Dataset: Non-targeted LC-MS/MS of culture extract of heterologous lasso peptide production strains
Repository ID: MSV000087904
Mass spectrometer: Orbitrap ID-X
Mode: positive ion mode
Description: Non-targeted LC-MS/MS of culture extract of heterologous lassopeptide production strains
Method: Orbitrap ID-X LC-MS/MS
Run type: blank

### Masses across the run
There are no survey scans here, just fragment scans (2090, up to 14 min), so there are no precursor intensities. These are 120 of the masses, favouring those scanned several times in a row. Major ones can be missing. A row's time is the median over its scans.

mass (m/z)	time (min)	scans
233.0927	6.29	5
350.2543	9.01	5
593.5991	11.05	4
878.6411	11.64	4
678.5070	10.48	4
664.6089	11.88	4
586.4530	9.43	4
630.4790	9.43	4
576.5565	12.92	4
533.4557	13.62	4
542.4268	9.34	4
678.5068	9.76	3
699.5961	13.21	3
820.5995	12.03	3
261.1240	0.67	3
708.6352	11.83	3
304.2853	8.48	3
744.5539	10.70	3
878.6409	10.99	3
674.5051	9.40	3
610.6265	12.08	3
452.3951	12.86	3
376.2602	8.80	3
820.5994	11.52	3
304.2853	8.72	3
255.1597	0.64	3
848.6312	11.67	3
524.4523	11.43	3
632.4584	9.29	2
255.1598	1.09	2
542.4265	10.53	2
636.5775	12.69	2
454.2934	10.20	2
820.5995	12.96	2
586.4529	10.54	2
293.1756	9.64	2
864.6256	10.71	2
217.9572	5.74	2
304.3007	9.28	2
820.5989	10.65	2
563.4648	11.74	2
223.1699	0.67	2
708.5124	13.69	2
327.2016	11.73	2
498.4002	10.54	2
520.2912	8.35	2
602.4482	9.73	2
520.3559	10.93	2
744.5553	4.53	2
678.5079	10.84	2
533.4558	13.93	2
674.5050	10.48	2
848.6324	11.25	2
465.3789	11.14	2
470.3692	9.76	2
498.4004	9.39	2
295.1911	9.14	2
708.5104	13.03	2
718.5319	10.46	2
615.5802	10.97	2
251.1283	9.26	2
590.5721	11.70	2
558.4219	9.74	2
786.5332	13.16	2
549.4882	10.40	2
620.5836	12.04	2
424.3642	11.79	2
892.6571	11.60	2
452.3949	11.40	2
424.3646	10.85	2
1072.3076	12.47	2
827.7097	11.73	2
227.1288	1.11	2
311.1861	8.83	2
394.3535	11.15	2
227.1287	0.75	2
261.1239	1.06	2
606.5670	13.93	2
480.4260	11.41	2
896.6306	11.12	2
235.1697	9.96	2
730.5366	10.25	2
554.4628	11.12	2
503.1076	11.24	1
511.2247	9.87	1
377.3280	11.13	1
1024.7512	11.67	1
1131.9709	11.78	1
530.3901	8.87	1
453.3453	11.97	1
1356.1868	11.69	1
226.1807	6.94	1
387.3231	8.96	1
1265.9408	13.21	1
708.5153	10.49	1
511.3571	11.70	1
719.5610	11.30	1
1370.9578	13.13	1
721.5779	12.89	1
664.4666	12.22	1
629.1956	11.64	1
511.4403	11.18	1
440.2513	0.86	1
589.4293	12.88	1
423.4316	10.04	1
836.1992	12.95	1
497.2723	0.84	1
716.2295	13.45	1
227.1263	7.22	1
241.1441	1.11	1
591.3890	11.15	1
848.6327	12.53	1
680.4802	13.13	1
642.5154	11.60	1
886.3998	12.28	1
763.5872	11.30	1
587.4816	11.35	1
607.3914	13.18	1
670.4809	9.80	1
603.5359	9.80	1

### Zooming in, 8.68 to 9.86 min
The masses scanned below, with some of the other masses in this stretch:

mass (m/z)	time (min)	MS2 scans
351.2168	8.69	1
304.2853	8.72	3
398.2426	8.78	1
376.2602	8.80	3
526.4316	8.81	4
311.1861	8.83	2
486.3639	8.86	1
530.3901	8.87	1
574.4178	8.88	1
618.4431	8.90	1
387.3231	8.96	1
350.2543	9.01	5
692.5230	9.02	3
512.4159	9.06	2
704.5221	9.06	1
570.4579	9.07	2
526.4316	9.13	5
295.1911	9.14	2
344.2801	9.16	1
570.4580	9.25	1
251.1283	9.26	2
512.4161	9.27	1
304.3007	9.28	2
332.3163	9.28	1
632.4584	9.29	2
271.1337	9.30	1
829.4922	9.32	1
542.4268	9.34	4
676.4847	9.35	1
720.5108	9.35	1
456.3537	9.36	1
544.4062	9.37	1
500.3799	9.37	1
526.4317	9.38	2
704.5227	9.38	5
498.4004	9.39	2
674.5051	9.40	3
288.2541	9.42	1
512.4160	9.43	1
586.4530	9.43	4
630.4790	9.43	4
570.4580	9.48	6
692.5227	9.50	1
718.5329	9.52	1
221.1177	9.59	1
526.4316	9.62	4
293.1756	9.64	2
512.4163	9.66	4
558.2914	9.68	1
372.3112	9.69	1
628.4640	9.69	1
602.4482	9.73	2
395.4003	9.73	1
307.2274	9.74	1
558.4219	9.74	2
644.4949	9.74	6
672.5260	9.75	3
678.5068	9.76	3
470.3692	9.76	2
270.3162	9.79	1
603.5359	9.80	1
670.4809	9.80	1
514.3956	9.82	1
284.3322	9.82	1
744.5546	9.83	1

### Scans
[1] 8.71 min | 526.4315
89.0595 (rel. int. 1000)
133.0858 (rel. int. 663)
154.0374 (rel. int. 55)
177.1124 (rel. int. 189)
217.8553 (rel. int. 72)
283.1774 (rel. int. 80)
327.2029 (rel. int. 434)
Likely formula C27H56O8 ([M+NH4]+, ion C27H60NO8+). Likely class: Organooxygen compounds.
Chance of each structure for C27H56O8 [M+NH4]+: CCCCCCCCCCCCCOCCOCCOCCOCCOCCOCCOCCO (0.19) | CCCCCCCCCCCC(C)OCCOCCOCCOCCOCCOCCOCCO (in silico) (0.10) | not listed (0.71)
Annotated peaks: 327.2029 C14H31O8+

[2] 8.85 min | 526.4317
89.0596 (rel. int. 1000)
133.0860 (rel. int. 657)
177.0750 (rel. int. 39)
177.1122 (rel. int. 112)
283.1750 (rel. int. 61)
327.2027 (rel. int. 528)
Likely formula C27H56O8 ([M+NH4]+, ion C27H60NO8+). Likely class: Organooxygen compounds.
Chance of each structure for C27H56O8 [M+NH4]+: CCCCCCCCCCCCCOCCOCCOCCOCCOCCOCCOCCO (0.19) | CCCCCCCCCCCC(C)OCCOCCOCCOCCOCCOCCOCCO (in silico) (0.10) | not listed (0.71)
Annotated peaks: 327.2027 C14H31O8+ | 283.1750 C12H27O7+

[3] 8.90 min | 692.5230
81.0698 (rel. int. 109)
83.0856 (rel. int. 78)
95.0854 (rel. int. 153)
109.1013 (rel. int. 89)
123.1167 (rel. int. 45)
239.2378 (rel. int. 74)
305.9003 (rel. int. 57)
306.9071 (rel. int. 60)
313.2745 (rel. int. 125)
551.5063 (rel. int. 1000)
Lipid: PE 32:0 (C37H74NO8P, [M+H]+).
Annotated peaks: 551.5063 C35H67O4+ | 313.2745 C19H37O3+ | 239.2378 C16H31O+ | 123.1167 C9H15+ | 109.1013 C8H13+ | 95.0854 C7H11+ | 83.0856 C6H11+ | 81.0698 C6H9+

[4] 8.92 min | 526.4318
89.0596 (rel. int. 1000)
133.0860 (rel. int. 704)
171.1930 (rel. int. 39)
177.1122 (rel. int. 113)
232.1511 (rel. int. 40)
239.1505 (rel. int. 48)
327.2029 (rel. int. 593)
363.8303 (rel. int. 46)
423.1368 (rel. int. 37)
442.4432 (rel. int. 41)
Likely formula C27H56O8 ([M+NH4]+, ion C27H60NO8+). Likely class: Organooxygen compounds.
Chance of each structure for C27H56O8 [M+NH4]+: CCCCCCCCCCCCCOCCOCCOCCOCCOCCOCCOCCO (0.19) | CCCCCCCCCCCC(C)OCCOCCOCCOCCOCCOCCOCCO (in silico) (0.10) | not listed (0.71)
Annotated peaks: 327.2029 C14H31O8+

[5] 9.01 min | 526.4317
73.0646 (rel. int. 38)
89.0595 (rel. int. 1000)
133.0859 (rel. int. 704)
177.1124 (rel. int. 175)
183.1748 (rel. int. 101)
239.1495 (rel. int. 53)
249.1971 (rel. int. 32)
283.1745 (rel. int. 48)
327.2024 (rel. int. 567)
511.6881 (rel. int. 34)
Likely formula C27H56O8 ([M+NH4]+, ion C27H60NO8+). Likely class: Organooxygen compounds.
Chance of each structure for C27H56O8 [M+NH4]+: CCCCCCCCCCCCCOCCOCCOCCOCCOCCOCCOCCO (0.19) | CCCCCCCCCCCC(C)OCCOCCOCCOCCOCCOCCOCCO (in silico) (0.10) | not listed (0.71)
Annotated peaks: 327.2024 C14H31O8+ | 283.1745 C12H27O7+ | 239.1495 C10H23O6+ | 183.1748 C12H23O+

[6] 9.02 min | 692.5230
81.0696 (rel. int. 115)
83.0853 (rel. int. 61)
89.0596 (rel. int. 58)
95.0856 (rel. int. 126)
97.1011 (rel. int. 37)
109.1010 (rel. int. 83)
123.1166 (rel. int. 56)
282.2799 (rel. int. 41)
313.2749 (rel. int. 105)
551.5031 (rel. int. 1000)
Fragments are those of a phosphatidylethanolamine. Mass fits PE 32:0, C37H74NO8P, as [M+H]+.
Annotated peaks: 551.5031 C35H67O4+ | 313.2749 C19H37O3+ | 282.2799 C18H36NO+ | 123.1166 C9H15+ | 109.1010 C8H13+ | 95.0856 C7H11+ | 83.0853 C6H11+ | 81.0696 C6H9+

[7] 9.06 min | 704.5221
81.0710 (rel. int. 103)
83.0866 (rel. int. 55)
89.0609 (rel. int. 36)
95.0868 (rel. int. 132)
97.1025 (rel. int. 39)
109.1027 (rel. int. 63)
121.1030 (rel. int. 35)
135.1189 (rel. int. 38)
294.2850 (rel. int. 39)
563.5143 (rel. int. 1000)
Ion formula C38H75NO8P+; adduct and structure open. Likely class: Glycerophospholipids.
Annotated peaks: 563.5143 C33H72O4P+

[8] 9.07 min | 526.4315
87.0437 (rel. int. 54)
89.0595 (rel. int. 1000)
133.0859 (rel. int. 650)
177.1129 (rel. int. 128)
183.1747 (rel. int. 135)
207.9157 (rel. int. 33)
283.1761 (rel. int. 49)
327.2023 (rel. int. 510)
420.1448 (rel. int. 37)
Likely formula C27H56O8 ([M+NH4]+, ion C27H60NO8+). Likely class: Organooxygen compounds.
Chance of each structure for C27H56O8 [M+NH4]+: CCCCCCCCCCCCCOCCOCCOCCOCCOCCOCCOCCO (0.19) | CCCCCCCCCCCC(C)OCCOCCOCCOCCOCCOCCOCCO (in silico) (0.10) | not listed (0.71)
Annotated peaks: 327.2023 C14H31O8+ | 283.1761 C12H27O7+ | 183.1747 C12H23O+ | 87.0437 C4H7O2+

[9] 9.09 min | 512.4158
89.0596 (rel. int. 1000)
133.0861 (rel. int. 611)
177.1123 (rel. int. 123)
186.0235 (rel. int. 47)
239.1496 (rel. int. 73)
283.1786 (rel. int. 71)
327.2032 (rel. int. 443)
Likely formula C26H54O8 ([M+NH4]+, ion C26H58NO8+). Likely class: Organooxygen compounds.
Annotated peaks: 239.1496 C10H23O6+ | 89.0596 C4H9O2+

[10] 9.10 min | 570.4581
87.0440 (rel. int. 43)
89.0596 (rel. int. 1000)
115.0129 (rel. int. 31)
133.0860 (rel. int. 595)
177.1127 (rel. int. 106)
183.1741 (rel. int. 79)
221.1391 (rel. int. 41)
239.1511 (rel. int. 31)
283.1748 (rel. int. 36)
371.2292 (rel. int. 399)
Likely formula C29H60O9 ([M+NH4]+, ion C29H64NO9+). Likely class: Organooxygen compounds.
Chance of each structure for C29H60O9 [M+NH4]+: CCCCCCCCCCCC(C)OCCOCCOCCOCCOCCOCCOCCOCCO (0.26) | CCCCCCCCCCCCCOCCOCCOCCOCCOCCOCCOCCOCCO (0.14) | CCCCCCCCCCC(CC)OCCOCCOCCOCCOCCOCCOCCOCCO (in silico) (0.04) | CCCCCCC(CCCCCC)OCCOCCOCCOCCOCCOCCOCCOCCO (in silico) (0.03) | not listed (0.53)
Annotated peaks: 371.2292 C16H35O9+ | 221.1391 C10H21O5+ | 183.1741 C12H23O+ | 89.0596 C4H9O2+ | 87.0440 C4H7O2+

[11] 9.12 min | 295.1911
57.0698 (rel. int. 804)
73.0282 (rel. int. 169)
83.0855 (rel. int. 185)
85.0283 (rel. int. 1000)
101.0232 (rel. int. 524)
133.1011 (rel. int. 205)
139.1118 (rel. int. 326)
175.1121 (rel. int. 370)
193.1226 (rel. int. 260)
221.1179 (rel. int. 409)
Likely formula C17H26O4 ([M+H]+, ion C17H27O4+).
Annotated peaks: 221.1179 C13H17O3+ loss of C4H10O | 193.1226 C12H17O2+ | 175.1121 C12H15O+ | 139.1118 C9H15O+ | 101.0232 C4H5O3+ | 85.0283 C4H5O2+ | 83.0855 C6H11+ | 73.0282 C3H5O2+ | 57.0698 C4H9+

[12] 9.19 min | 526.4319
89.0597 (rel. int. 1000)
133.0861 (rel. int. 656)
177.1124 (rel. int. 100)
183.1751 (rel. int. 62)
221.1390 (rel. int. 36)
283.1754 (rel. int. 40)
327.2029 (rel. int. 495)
Likely formula C27H56O8 ([M+NH4]+, ion C27H60NO8+). Likely class: Organooxygen compounds.
Chance of each structure for C27H56O8 [M+NH4]+: CCCCCCCCCCCCCOCCOCCOCCOCCOCCOCCOCCO (0.19) | CCCCCCCCCCCC(C)OCCOCCOCCOCCOCCOCCOCCO (in silico) (0.10) | not listed (0.71)
Annotated peaks: 327.2029 C14H31O8+ | 183.1751 C12H23O+

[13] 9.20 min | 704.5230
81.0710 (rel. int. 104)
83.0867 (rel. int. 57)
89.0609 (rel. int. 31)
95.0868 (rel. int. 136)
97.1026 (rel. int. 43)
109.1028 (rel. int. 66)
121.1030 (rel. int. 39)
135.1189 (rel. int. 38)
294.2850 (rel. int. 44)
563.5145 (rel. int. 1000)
Ion formula C38H75NO8P+; adduct and structure open. Likely class: Glycerophospholipids.
Annotated peaks: 563.5145 C33H72O4P+

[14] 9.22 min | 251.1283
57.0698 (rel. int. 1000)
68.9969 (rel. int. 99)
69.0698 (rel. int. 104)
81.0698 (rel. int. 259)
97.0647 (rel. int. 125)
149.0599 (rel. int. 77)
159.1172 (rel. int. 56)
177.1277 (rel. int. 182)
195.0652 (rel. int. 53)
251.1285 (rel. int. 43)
Likely formula C14H18O4 ([M+H]+, ion C14H19O4+).
Chance of each structure for C14H18O4 [M+H]+: 3,6-ditert-butylfuro[3,2-b]furan-2,5-dione, CC(C)(C)C1=C2OC(=O)C(C(C)(C)C)=C2OC1=O (0.10) | 1,4-ditert-butylfuro[3,4-c]furan-3,6-dione, CC(C)(C)C1=C2C(=O)OC(C(C)(C)C)=C2C(=O)O1 (0.07) | C=CC1(C)COC(=O)C12OC(C(C)CC)=CC2=O (0.06) | not listed (0.77)
Annotated peaks: 251.1285 C14H19O4+ (precursor) | 195.0652 C10H11O4+ loss of C4H8 | 177.1277 C12H17O+ loss of C2H2O3 | 159.1172 C12H15+ loss of C2H4O4 | 149.0599 C9H9O2+ | 97.0647 C6H9O+ | 81.0698 C6H9+ | 69.0698 C5H9+ | 68.9969 C3HO2+ | 57.0698 C4H9+

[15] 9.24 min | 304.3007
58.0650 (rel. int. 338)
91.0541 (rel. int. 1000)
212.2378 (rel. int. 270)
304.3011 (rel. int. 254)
[M]+ of C21H38N: Benzododecinium, CCCCCCCCCCCC[N+](C)(C)Cc1ccccc1, or an isomer much like it. Likely class: Benzene and substituted derivatives.
Annotated peaks: 304.3011 C21H38N+ (precursor) | 212.2378 C14H30N+ loss of C7H8 | 91.0541 C7H7+ | 58.0650 C3H8N+

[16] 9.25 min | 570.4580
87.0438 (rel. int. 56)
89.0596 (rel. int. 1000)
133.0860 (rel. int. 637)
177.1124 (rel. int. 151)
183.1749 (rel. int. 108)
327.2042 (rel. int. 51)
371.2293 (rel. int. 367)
Likely formula C29H60O9 ([M+NH4]+, ion C29H64NO9+). Likely class: Organooxygen compounds.
Chance of each structure for C29H60O9 [M+NH4]+: CCCCCCCCCCCC(C)OCCOCCOCCOCCOCCOCCOCCOCCO (0.26) | CCCCCCCCCCCCCOCCOCCOCCOCCOCCOCCOCCOCCO (0.14) | CCCCCCCCCCC(CC)OCCOCCOCCOCCOCCOCCOCCOCCO (in silico) (0.04) | CCCCCCC(CCCCCC)OCCOCCOCCOCCOCCOCCOCCOCCO (in silico) (0.03) | not listed (0.53)
Annotated peaks: 371.2293 C16H35O9+ | 183.1749 C12H23O+ | 89.0596 C4H9O2+ | 87.0438 C4H7O2+

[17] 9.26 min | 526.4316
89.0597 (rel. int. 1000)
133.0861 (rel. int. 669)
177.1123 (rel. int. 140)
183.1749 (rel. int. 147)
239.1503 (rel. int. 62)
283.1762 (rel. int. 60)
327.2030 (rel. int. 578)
Likely formula C27H56O8 ([M+NH4]+, ion C27H60NO8+).
Chance of each structure for C27H56O8 [M+NH4]+: CCCCCCCCCCCCCOCCOCCOCCOCCOCCOCCOCCO (0.19) | CCCCCCCCCCCC(C)OCCOCCOCCOCCOCCOCCOCCO (in silico) (0.10) | not listed (0.71)
Annotated peaks: 327.2030 C14H31O8+ | 283.1762 C12H27O7+ | 183.1749 C12H23O+

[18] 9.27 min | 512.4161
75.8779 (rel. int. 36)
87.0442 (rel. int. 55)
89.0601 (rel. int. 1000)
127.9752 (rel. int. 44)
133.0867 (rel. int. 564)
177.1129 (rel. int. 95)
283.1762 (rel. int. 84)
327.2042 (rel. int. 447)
Likely formula C26H54O8 ([M+NH4]+, ion C26H58NO8+). Likely class: Organooxygen compounds.
Annotated peaks: 283.1762 C12H27O7+ | 89.0601 C4H9O2+ | 87.0442 C4H7O2+

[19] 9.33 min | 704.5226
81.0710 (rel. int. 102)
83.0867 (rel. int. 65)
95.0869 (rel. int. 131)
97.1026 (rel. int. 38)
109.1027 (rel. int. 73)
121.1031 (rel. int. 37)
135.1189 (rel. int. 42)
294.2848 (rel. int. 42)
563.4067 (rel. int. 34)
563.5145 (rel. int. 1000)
Ion formula C38H75NO8P+; adduct and structure open. Likely class: Glycerophospholipids.
Annotated peaks: 563.5145 C33H72O4P+

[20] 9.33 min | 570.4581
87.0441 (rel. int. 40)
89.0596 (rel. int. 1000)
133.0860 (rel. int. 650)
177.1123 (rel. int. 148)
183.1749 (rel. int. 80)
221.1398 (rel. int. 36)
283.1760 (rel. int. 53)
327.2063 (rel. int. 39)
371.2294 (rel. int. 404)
Likely formula C29H60O9 ([M+NH4]+, ion C29H64NO9+). Likely class: Organooxygen compounds.
Chance of each structure for C29H60O9 [M+NH4]+: CCCCCCCCCCCC(C)OCCOCCOCCOCCOCCOCCOCCOCCO (0.26) | CCCCCCCCCCCCCOCCOCCOCCOCCOCCOCCOCCOCCO (0.14) | CCCCCCCCCCC(CC)OCCOCCOCCOCCOCCOCCOCCOCCO (in silico) (0.04) | CCCCCCC(CCCCCC)OCCOCCOCCOCCOCCOCCOCCOCCO (in silico) (0.03) | not listed (0.53)
Annotated peaks: 371.2294 C16H35O9+ | 283.1760 C12H27O7+ | 183.1749 C12H23O+ | 89.0596 C4H9O2+ | 87.0441 C4H7O2+

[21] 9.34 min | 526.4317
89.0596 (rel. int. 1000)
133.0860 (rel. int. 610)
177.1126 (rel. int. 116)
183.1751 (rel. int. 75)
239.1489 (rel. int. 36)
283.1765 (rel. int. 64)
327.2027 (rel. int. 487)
Likely formula C27H56O8 ([M+NH4]+, ion C27H60NO8+). Likely class: Organooxygen compounds.
Chance of each structure for C27H56O8 [M+NH4]+: CCCCCCCCCCCCCOCCOCCOCCOCCOCCOCCOCCO (0.19) | CCCCCCCCCCCC(C)OCCOCCOCCOCCOCCOCCOCCO (in silico) (0.10) | not listed (0.71)
Annotated peaks: 327.2027 C14H31O8+ | 283.1765 C12H27O7+ | 183.1751 C12H23O+

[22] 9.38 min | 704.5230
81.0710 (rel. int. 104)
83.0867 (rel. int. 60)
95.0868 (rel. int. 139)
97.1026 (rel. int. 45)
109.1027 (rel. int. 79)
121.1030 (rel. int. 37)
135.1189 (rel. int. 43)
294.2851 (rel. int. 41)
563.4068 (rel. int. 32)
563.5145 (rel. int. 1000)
Ion formula C38H75NO8P+; adduct and structure open. Likely class: Glycerophospholipids.
Annotated peaks: 563.5145 C33H72O4P+

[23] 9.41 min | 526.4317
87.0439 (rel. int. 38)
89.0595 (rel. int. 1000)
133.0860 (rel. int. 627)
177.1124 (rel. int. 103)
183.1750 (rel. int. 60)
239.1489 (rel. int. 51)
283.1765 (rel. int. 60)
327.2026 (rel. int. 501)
Likely formula C27H56O8 ([M+NH4]+, ion C27H60NO8+). Likely class: Organooxygen compounds.
Chance of each structure for C27H56O8 [M+NH4]+: CCCCCCCCCCCCCOCCOCCOCCOCCOCCOCCOCCO (0.19) | CCCCCCCCCCCC(C)OCCOCCOCCOCCOCCOCCOCCO (in silico) (0.10) | not listed (0.71)
Annotated peaks: 327.2026 C14H31O8+ | 283.1765 C12H27O7+ | 239.1489 C10H23O6+ | 183.1750 C12H23O+

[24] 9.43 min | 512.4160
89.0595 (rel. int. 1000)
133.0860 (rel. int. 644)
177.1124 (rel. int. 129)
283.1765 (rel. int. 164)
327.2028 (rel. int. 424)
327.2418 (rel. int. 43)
Likely formula C26H54O8 ([M+NH4]+, ion C26H58NO8+). Likely class: Organooxygen compounds.
Annotated peaks: 327.2028 C14H31O8+ | 283.1765 C12H27O7+ | 89.0595 C4H9O2+

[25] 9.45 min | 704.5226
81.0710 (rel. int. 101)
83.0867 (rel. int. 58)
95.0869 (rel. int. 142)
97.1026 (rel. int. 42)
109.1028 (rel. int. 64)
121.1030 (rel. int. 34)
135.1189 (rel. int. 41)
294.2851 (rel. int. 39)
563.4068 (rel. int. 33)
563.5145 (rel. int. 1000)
Ion formula C38H75NO8P+; adduct and structure open. Likely class: Glycerophospholipids.
Annotated peaks: 563.5145 C33H72O4P+

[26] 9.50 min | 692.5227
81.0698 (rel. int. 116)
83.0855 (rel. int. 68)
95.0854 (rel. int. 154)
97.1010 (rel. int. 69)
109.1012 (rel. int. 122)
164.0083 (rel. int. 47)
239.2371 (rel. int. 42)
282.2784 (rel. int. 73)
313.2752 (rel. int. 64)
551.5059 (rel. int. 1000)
Lipid: PE 32:0 (C37H74NO8P, [M+H]+).
Annotated peaks: 551.5059 C35H67O4+ | 313.2752 C19H37O3+ | 282.2784 C18H36NO+ | 239.2371 C16H31O+ | 109.1012 C8H13+ | 97.1010 C7H13+ | 95.0854 C7H11+ | 83.0855 C6H11+ | 81.0698 C6H9+

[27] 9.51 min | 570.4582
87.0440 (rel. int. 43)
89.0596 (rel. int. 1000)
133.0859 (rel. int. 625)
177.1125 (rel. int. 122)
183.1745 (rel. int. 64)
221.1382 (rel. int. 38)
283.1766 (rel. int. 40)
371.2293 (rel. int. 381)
Likely formula C29H60O9 ([M+NH4]+, ion C29H64NO9+). Likely class: Organooxygen compounds.
Chance of each structure for C29H60O9 [M+NH4]+: CCCCCCCCCCCC(C)OCCOCCOCCOCCOCCOCCOCCOCCO (0.26) | CCCCCCCCCCCCCOCCOCCOCCOCCOCCOCCOCCOCCO (0.14) | CCCCCCCCCCC(CC)OCCOCCOCCOCCOCCOCCOCCOCCO (in silico) (0.04) | CCCCCCC(CCCCCC)OCCOCCOCCOCCOCCOCCOCCOCCO (in silico) (0.03) | not listed (0.53)
Annotated peaks: 371.2293 C16H35O9+ | 183.1745 C12H23O+ | 89.0596 C4H9O2+ | 87.0440 C4H7O2+

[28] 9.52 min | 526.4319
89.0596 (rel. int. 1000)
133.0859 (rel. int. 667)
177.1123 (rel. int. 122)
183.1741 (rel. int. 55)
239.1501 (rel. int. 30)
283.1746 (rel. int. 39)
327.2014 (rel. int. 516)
Likely formula C27H56O8 ([M+NH4]+, ion C27H60NO8+).
Chance of each structure for C27H56O8 [M+NH4]+: CCCCCCCCCCCCCOCCOCCOCCOCCOCCOCCOCCO (0.19) | CCCCCCCCCCCC(C)OCCOCCOCCOCCOCCOCCOCCO (in silico) (0.10) | not listed (0.71)
Annotated peaks: 327.2014 C14H31O8+ | 183.1741 C12H23O+

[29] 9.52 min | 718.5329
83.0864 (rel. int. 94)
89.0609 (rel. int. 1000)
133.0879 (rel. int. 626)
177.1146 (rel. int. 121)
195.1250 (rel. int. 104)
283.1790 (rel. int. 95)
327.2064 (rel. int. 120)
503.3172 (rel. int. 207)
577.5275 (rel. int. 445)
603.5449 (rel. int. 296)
Ion formula probably C35H76NO13+.

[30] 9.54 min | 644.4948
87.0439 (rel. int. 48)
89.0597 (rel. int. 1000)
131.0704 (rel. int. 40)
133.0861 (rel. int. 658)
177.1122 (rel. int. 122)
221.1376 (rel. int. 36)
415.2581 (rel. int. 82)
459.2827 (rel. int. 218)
Likely formula C32H66O11 ([M+NH4]+, ion C32H70NO11+). Likely class: Organooxygen compounds.
Chance of each structure for C32H66O11 [M+NH4]+: CCCCCCCCCCCCOCCOCCOCCOCCOCCOCCOCCOCCOCCOCCO (0.37) | CC(C)CC(C)CC(CC(C)C)OCCOCCOCCOCCOCCOCCOCCOCCOCCOCCO (0.06) | CCCCCCCCCCC(C)OCCOCCOCCOCCOCCOCCOCCOCCOCCOCCO (in silico) (0.04) | not listed (0.53)
Annotated peaks: 89.0597 C4H9O2+ | 87.0439 C4H7O2+

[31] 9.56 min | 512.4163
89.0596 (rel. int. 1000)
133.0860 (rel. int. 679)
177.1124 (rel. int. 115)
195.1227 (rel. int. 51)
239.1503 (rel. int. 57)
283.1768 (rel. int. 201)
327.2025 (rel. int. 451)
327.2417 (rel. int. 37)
Likely formula C26H54O8 ([M+NH4]+, ion C26H58NO8+). Likely class: Organooxygen compounds.
Annotated peaks: 327.2025 C14H31O8+ | 195.1227 C8H19O5+ | 89.0596 C4H9O2+

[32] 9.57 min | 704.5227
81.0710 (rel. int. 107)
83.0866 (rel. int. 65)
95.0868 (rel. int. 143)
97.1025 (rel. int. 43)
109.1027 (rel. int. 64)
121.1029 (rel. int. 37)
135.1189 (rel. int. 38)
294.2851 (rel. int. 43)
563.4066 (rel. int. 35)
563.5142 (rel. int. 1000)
Ion formula C38H75NO8P+; adduct and structure open. Likely class: Glycerophospholipids.
Annotated peaks: 563.5142 C33H72O4P+

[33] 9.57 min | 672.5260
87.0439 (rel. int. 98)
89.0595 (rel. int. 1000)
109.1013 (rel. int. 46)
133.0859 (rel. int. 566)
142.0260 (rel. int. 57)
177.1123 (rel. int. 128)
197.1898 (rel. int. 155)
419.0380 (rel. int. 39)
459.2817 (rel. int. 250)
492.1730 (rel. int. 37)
Likely formula C34H70O11 ([M+NH4]+, ion C34H74NO11+). Likely class: Organooxygen compounds.
Chance of each structure for C34H70O11 [M+NH4]+: CCCCCCCCCCCCCCOCCOCCOCCOCCOCCOCCOCCOCCOCCOCCO (0.28) | CCCCCCCCCCCCC(C)OCCOCCOCCOCCOCCOCCOCCOCCOCCOCCO (in silico) (0.05) | not listed (0.67)
Annotated peaks: 459.2817 C20H43O11+ | 197.1898 C13H25O+ | 109.1013 C8H13+ | 89.0595 C4H9O2+ | 87.0439 C4H7O2+

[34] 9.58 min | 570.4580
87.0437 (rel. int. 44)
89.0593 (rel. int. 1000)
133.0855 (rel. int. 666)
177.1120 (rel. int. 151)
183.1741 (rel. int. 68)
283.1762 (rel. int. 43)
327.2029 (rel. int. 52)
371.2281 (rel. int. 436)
Likely formula C29H60O9 ([M+NH4]+, ion C29H64NO9+). Likely class: Organooxygen compounds.
Chance of each structure for C29H60O9 [M+NH4]+: CCCCCCCCCCCC(C)OCCOCCOCCOCCOCCOCCOCCOCCO (0.26) | CCCCCCCCCCCCCOCCOCCOCCOCCOCCOCCOCCOCCO (0.14) | CCCCCCCCCCC(CC)OCCOCCOCCOCCOCCOCCOCCOCCO (in silico) (0.04) | CCCCCCC(CCCCCC)OCCOCCOCCOCCOCCOCCOCCOCCO (in silico) (0.03) | not listed (0.53)
Annotated peaks: 371.2281 C16H35O9+ | 327.2029 C14H31O8+ | 283.1762 C12H27O7+ | 183.1741 C12H23O+ | 89.0593 C4H9O2+ | 87.0437 C4H7O2+

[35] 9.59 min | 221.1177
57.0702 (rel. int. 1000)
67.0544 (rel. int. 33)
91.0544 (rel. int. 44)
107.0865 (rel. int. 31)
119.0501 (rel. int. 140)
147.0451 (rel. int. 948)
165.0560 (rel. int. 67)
Ion formula probably C13H17O3+. This ion alone may not settle the call.

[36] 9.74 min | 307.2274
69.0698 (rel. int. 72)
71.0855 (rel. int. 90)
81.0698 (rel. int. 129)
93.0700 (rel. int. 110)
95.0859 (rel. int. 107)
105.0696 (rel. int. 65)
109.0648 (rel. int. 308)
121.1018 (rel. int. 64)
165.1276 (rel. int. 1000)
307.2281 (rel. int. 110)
Ion formula probably C19H31O3+. This spectrum alone may not be enough to confirm it.
Annotated peaks: 307.2281 C19H31O3+ (precursor) | 165.1276 C11H17O+ | 121.1018 C9H13+ | 109.0648 C7H9O+ | 105.0696 C8H9+ | 95.0859 C7H11+ | 93.0700 C7H9+ | 81.0698 C6H9+ | 71.0855 C5H11+ | 69.0698 C5H9+

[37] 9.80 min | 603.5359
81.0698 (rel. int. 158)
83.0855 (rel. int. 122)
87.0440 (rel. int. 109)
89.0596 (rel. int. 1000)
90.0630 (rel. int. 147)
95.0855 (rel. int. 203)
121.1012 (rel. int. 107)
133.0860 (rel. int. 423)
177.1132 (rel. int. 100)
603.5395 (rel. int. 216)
Likely formula C39H72O5 ([M+H-H2O]+, ion C39H71O4+). Likely class: Glycerolipids. A better scan would help confirm this.
Annotated peaks: 603.5395 C39H71O4+ (precursor) | 121.1012 C9H13+ | 95.0855 C7H11+ | 87.0440 C4H7O2+ | 83.0855 C6H11+ | 81.0698 C6H9+

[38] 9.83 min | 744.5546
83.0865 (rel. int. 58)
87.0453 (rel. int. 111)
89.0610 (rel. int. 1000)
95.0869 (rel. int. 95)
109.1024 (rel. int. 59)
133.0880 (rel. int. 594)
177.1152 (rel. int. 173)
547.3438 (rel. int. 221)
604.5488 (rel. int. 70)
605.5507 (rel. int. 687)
Ion formula probably C41H79NO8P+. Likely class: Glycerophospholipids. A better scan would help confirm this.
Annotated peaks: 605.5507 C39H73O4+

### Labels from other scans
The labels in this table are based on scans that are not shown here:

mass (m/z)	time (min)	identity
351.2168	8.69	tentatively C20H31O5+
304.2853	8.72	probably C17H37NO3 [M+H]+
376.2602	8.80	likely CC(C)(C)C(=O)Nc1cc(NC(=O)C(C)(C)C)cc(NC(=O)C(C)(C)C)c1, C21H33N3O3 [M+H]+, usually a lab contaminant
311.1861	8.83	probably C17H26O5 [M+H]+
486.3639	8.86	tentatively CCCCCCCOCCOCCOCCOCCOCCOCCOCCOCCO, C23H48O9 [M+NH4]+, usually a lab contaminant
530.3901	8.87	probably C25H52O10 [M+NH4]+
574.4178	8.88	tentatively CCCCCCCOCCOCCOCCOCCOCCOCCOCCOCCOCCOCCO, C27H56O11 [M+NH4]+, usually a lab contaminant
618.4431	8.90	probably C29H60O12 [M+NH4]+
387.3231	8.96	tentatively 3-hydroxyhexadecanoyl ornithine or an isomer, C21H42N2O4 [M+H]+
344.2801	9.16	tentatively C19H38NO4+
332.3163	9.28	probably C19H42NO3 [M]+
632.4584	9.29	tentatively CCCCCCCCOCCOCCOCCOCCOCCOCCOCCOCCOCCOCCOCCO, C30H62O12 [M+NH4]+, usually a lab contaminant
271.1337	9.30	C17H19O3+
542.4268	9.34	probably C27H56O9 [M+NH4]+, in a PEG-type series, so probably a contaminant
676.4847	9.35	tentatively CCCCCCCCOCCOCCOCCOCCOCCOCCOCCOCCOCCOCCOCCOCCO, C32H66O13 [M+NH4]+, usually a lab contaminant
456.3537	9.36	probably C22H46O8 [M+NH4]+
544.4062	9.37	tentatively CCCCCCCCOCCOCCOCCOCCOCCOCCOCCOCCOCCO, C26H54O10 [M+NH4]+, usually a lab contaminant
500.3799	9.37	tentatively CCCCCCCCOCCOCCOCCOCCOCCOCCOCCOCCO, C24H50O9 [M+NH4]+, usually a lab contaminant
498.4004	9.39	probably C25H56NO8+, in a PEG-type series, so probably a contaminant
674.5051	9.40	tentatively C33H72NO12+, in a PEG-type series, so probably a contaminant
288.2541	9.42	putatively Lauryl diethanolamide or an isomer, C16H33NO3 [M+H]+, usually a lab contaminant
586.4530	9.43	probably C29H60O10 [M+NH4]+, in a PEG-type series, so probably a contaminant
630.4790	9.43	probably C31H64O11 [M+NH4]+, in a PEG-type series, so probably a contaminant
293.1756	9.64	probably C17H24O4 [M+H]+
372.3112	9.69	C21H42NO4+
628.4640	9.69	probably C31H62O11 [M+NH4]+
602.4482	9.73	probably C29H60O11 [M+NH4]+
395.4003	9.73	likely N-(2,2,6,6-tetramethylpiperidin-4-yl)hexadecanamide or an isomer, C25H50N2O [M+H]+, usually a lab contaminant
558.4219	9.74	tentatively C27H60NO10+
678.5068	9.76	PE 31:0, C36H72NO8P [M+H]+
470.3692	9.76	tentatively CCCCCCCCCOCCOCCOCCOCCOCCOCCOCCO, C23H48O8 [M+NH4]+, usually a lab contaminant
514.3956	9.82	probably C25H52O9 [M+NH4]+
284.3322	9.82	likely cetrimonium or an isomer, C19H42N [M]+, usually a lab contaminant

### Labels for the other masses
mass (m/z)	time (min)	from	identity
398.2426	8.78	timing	probably [M+Na]+ of the molecule that gives 376.2602 (C21H33N3O3), usually a lab contaminant
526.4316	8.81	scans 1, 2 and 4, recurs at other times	probably C27H56O8 [M+NH4]+ (perhaps background, or a peak's tail)
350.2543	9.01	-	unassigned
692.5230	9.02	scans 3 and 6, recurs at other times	PE 32:0, C37H74NO8P [M+H]+ (perhaps background, or a peak's tail)
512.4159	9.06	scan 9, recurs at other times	probably C26H54O8 [M+NH4]+ (perhaps background, or a peak's tail)
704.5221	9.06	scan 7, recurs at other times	C38H75NO8P+ (perhaps background, or a peak's tail)
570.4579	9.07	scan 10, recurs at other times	probably C29H60O9 [M+NH4]+ (perhaps background, or a peak's tail)
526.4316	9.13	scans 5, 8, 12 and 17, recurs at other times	probably C27H56O8 [M+NH4]+ (perhaps background, or a peak's tail)
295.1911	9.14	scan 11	probably C17H26O4 [M+H]+
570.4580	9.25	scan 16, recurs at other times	probably C29H60O9 [M+NH4]+ (perhaps background, or a peak's tail)
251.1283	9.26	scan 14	probably C14H18O4 [M+H]+
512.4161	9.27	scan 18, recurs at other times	probably C26H54O8 [M+NH4]+ (perhaps background, or a peak's tail)
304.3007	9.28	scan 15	Benzododecinium or an isomer, C21H38N [M]+, usually a lab contaminant
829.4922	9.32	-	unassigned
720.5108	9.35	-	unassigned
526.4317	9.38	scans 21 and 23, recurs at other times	probably C27H56O8 [M+NH4]+ (perhaps background, or a peak's tail)
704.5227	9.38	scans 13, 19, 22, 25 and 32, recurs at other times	C38H75NO8P+ (perhaps background, or a peak's tail)
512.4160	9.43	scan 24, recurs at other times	probably C26H54O8 [M+NH4]+ (perhaps background, or a peak's tail)
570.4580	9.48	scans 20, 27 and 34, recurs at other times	probably C29H60O9 [M+NH4]+ (perhaps background, or a peak's tail)
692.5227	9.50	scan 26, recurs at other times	PE 32:0, C37H74NO8P [M+H]+ (perhaps background, or a peak's tail)
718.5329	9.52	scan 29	tentatively C35H76NO13+, in a PEG-type series, so probably a contaminant
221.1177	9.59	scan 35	tentatively C13H17O3+
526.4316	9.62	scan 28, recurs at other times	probably C27H56O8 [M+NH4]+ (perhaps background, or a peak's tail)
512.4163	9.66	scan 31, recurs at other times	probably C26H54O8 [M+NH4]+ (perhaps background, or a peak's tail)
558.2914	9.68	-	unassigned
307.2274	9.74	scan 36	tentatively C19H31O3+
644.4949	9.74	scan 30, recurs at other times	probably C32H66O11 [M+NH4]+ (perhaps background, or a peak's tail)
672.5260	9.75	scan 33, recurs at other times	probably C34H70O11 [M+NH4]+ (perhaps background, or a peak's tail)
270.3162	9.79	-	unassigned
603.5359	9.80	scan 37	probably C39H72O5 [M+H-H2O]+
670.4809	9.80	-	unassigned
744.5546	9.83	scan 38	tentatively C41H79NO8P+

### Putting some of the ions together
- At 8.80 min, 2 masses probably come from one molecule, likely CC(C)(C)C(=O)Nc1cc(NC(=O)C(C)(C)C)cc(NC(=O)C(C)(C)C)c1 (C21H33N3O3), usually a lab contaminant: 376.2602 [M+H]+ and 398.2426 [M+Na]+.